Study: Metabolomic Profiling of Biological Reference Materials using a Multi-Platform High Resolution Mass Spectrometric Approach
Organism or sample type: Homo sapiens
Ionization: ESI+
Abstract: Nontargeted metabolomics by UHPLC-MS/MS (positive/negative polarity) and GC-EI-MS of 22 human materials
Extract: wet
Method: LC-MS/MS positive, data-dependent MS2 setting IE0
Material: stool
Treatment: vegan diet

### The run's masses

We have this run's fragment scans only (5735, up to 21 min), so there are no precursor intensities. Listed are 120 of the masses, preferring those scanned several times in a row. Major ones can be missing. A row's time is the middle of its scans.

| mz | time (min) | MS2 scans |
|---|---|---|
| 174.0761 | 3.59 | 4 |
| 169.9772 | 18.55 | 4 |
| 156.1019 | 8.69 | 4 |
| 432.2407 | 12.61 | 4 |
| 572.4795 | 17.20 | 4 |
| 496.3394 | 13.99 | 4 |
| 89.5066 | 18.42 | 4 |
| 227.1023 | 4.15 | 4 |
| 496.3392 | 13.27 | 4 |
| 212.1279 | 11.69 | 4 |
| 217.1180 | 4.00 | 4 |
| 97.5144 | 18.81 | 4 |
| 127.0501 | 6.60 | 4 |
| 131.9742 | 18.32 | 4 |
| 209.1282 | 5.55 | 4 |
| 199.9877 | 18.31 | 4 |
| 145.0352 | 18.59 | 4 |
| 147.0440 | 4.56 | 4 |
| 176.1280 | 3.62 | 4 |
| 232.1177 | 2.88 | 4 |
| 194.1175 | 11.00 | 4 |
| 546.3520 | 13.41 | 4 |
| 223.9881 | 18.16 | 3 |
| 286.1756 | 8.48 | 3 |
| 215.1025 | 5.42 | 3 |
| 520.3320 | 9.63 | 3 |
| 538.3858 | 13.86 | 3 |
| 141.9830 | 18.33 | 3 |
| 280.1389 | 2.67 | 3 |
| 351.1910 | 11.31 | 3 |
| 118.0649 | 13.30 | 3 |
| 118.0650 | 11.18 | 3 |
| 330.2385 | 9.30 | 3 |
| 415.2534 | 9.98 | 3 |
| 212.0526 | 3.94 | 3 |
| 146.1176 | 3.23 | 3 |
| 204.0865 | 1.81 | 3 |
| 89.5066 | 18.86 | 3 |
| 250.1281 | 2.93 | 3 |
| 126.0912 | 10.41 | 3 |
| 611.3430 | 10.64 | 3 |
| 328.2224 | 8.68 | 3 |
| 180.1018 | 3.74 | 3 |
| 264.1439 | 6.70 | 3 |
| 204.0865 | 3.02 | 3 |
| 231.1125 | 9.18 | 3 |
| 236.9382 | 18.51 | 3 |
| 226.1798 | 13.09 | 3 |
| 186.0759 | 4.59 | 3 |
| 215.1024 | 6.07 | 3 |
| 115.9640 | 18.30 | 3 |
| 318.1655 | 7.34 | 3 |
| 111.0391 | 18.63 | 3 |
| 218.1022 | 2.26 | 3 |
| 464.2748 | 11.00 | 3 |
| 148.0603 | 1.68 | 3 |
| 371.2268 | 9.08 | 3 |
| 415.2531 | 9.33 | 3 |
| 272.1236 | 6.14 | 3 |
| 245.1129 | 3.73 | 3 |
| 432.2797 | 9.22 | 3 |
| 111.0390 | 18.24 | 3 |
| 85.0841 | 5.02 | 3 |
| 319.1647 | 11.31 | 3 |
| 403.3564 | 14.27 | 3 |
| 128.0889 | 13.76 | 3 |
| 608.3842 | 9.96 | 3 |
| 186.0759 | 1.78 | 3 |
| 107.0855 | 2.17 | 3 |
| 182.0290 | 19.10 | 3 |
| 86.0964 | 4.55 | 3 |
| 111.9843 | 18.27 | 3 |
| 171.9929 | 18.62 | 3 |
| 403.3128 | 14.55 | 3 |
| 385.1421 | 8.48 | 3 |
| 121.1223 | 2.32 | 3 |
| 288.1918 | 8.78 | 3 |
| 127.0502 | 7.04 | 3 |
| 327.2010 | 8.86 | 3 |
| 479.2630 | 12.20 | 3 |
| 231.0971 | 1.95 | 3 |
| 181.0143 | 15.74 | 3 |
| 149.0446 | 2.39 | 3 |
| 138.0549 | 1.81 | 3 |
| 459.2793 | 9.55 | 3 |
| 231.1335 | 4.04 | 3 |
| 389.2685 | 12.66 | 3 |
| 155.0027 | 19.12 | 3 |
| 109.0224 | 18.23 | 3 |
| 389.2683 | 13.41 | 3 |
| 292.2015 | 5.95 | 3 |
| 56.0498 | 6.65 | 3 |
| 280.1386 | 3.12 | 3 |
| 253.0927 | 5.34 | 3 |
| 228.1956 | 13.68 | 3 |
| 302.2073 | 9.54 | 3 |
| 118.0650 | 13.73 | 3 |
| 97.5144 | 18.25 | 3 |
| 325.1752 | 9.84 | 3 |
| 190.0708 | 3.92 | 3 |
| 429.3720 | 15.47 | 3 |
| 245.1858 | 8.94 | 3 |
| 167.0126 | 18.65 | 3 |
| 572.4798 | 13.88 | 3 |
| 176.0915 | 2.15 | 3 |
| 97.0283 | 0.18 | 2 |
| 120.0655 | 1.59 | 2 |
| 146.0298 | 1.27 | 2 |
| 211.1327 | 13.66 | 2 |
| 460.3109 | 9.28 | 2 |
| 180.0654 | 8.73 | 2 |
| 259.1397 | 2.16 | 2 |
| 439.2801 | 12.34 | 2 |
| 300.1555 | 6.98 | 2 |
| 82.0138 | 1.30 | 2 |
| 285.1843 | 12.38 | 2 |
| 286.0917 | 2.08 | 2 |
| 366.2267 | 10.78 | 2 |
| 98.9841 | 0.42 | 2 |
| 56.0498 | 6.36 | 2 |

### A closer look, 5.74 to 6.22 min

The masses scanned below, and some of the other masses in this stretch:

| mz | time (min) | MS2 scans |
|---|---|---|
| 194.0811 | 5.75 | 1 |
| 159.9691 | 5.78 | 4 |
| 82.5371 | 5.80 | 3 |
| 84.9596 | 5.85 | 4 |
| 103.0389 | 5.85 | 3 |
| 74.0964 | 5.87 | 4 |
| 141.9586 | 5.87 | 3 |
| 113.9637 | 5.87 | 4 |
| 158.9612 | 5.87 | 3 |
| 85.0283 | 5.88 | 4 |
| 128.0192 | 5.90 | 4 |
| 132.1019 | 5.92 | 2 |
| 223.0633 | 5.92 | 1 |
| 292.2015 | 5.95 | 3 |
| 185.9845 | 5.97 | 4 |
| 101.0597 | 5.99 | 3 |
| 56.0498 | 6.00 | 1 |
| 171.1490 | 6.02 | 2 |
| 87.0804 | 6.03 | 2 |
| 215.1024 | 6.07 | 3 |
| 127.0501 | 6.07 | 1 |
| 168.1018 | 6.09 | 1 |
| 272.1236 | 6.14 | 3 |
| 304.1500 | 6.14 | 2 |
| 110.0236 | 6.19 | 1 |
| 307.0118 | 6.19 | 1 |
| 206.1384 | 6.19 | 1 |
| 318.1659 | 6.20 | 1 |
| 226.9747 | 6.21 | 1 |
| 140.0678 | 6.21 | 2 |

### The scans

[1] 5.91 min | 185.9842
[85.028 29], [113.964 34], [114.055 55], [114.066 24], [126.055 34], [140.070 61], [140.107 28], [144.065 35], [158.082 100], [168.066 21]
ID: Reads as iron adduct ion (FeC5H8NO3+). This scan alone may not settle the call.

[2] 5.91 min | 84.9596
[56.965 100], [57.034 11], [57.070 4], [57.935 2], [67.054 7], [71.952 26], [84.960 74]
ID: Mass differences fit CO to 56.965.

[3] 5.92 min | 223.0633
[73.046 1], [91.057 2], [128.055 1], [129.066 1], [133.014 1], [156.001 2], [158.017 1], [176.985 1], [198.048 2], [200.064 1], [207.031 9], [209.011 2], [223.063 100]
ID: Reads as siloxane background ion.

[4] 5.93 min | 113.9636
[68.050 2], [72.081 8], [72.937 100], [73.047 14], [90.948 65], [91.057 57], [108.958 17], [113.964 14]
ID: Reads as iron adduct ion (FeC2H4NO+).

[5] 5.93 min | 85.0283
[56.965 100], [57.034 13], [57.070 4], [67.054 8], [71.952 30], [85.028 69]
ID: Likely formula C4H4O2 ([M+H]+, ion C4H5O2+).

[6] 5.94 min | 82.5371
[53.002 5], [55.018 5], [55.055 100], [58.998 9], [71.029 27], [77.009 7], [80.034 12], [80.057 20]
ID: Unassigned.

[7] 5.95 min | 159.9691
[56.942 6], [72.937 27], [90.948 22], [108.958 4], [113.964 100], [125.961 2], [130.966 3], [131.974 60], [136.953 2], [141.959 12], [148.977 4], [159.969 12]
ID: Reads as inorganic or metal-containing ion.

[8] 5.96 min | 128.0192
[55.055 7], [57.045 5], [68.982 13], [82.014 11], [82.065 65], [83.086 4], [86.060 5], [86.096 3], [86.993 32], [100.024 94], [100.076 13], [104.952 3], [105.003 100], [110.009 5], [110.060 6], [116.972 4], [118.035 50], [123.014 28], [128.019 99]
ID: Reads as magnesium adduct ion (MgC3H6NO3+).

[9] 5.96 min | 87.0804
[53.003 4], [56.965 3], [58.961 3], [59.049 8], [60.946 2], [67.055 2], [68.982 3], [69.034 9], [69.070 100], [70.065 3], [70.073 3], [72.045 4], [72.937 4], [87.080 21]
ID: Likely formula C5H10O ([M+H]+, ion C5H11O+).
Chance of each structure for C5H10O [M+H]+: Pentanal, CCCCC=O 26%; Cyclopentanol, OC1CCCC1 6%; 1-Penten-3-ol, C=CC(O)CC 5%; Tetrahydropyran, C1CCOCC1 5%; other 58%
Peaks: 59.049 C3H7O+; 69.070 C5H9+; 87.080 C5H11O+ precursor

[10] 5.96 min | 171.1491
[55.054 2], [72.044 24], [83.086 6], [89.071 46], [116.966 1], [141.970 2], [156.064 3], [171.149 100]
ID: Likely formula C9H18N2O ([M+H]+, ion C9H19N2O+).
Chance of each structure for C9H18N2O [M+H]+: 3-Cyclohexyl-1,1-dimethylurea, CN(C)C(=O)NC1CCCCC1 28%; other 72%
Peaks: 72.044 C3H6NO+; 83.086 C6H11+; 89.071 C3H9N2O+; 171.149 C9H19N2O+ precursor

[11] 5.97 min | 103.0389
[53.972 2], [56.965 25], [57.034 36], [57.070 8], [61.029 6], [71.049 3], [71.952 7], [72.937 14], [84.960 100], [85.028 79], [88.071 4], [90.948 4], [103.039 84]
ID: Likely formula C4H6O3 ([M+H]+, ion C4H7O3+).

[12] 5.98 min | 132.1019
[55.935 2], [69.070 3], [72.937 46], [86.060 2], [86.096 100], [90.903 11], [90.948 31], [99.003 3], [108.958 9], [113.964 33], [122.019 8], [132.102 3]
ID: Tentatively Leucine, CC(C)CC(N)C(=O)O or a related isomer (C6H13NO2, [M+H]+).

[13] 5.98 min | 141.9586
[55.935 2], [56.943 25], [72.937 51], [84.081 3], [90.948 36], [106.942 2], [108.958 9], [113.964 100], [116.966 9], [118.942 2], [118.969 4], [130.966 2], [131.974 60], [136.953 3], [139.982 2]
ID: Reads as inorganic or metal-containing ion.

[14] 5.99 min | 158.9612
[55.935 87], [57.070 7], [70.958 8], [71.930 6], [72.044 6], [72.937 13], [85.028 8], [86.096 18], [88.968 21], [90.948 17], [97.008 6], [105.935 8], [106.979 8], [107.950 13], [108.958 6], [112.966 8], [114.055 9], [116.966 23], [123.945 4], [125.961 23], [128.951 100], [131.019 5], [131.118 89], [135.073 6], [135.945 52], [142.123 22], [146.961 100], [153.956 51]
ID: Reads as inorganic or metal-containing ion.

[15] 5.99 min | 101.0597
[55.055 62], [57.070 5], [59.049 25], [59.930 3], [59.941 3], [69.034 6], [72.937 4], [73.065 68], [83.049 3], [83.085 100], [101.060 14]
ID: Likely formula C5H8O2 ([M+H]+, ion C5H9O2+).
Chance of each structure for C5H8O2 [M+H]+: Methyl methacrylate, C=C(C)C(=O)OC 26%; Tiglic acid, CC=C(C)C(=O)O 5%; other 69%
Peaks: 55.055 C4H7+; 57.070 C4H9+; 59.049 C3H7O+; 69.034 C4H5O+; 73.065 C4H9O+; 101.060 C5H9O2+ precursor

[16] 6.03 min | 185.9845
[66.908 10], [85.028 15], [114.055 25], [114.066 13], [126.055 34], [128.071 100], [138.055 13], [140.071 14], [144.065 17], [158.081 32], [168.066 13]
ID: Reads as iron adduct ion (FeC5H8NO3+). This scan alone may not settle the call.

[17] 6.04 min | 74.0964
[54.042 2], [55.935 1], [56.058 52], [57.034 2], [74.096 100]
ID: Composition C4H12N+; not identified further.

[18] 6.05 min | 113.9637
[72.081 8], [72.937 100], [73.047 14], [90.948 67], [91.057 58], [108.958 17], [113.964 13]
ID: Reads as iron adduct ion (FeC2H4NO+).

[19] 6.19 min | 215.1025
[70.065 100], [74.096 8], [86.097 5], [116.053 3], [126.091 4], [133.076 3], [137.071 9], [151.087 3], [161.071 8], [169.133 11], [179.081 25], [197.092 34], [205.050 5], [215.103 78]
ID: Likely formula C9H14N2O4 ([M+H]+, ion C9H15N2O4+). This scan alone may not settle the call.
Chance of each structure for C9H14N2O4 [M+H]+: 1-(5-methylpyrazin-2-yl)butane-1,2,3,4-tetrol, Cc1cnc(C(O)C(O)C(O)CO)cn1 19%; 1-(6-methylpyrazin-2-yl)butane-1,2,3,4-tetrol, Cc1cncc(C(O)C(O)C(O)CO)n1 13%; 1-(5-methylpyridazin-4-yl)butane-1,2,3,4-tetrol, Cc1cnncc1C(O)C(O)C(O)CO 3%; other 65%
Peaks: 70.065 C4H8N+; 74.096 C4H12N+; 86.097 C5H12N+; 126.091 C7H12NO+; 137.071 C7H9N2O+; 161.071 C9H9N2O+; 179.081 C9H11N2O2+; 197.092 C9H13N2O3+; 215.103 C9H15N2O4+ precursor

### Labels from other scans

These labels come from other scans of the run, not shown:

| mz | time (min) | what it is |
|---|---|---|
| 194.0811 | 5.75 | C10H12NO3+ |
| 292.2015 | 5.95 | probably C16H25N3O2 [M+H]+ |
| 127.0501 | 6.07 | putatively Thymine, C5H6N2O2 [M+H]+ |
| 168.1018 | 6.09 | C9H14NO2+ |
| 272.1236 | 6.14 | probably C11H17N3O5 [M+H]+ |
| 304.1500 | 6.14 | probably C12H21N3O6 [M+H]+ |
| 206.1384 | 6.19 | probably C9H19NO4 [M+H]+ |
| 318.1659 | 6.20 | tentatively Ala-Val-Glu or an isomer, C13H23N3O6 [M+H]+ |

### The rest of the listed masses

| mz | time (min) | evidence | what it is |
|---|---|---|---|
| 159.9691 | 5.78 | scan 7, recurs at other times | probably an inorganic or metal-containing ion (perhaps background, or a peak's tail) |
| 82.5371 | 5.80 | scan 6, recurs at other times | unknown (perhaps background, or a peak's tail) |
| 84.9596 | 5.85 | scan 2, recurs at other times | unknown (perhaps background, or a peak's tail) |
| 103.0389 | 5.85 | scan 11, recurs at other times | probably C4H6O3 [M+H]+ (perhaps background, or a peak's tail) |
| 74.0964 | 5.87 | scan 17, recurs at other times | probably C4H12N+ (perhaps background, or a peak's tail) |
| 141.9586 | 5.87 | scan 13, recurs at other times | probably an inorganic or metal-containing ion (perhaps background, or a peak's tail) |
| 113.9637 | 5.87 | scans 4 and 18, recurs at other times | probably an iron adduct ion (perhaps background, or a peak's tail) |
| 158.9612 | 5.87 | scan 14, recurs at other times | probably an inorganic or metal-containing ion (perhaps background, or a peak's tail) |
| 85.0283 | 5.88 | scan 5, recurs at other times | probably C4H4O2 [M+H]+ (perhaps background, or a peak's tail) |
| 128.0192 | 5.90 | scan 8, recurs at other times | probably a magnesium adduct ion (perhaps background, or a peak's tail) |
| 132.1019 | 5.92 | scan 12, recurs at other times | tentatively Leucine or an isomer, C6H13NO2 [M+H]+ (perhaps background, or a peak's tail) |
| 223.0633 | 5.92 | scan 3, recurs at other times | probably a siloxane background ion (perhaps background, or a peak's tail) |
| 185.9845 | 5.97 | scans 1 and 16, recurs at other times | probably an iron adduct ion (perhaps background, or a peak's tail) |
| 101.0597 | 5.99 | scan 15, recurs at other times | probably C5H8O2 [M+H]+ (perhaps background, or a peak's tail) |
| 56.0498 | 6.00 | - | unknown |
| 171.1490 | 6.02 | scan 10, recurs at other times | probably C9H18N2O [M+H]+ (perhaps background, or a peak's tail) |
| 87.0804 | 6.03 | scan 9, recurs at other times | probably C5H10O [M+H]+ (perhaps background, or a peak's tail) |
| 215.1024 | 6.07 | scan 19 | probably C9H14N2O4 [M+H]+ |
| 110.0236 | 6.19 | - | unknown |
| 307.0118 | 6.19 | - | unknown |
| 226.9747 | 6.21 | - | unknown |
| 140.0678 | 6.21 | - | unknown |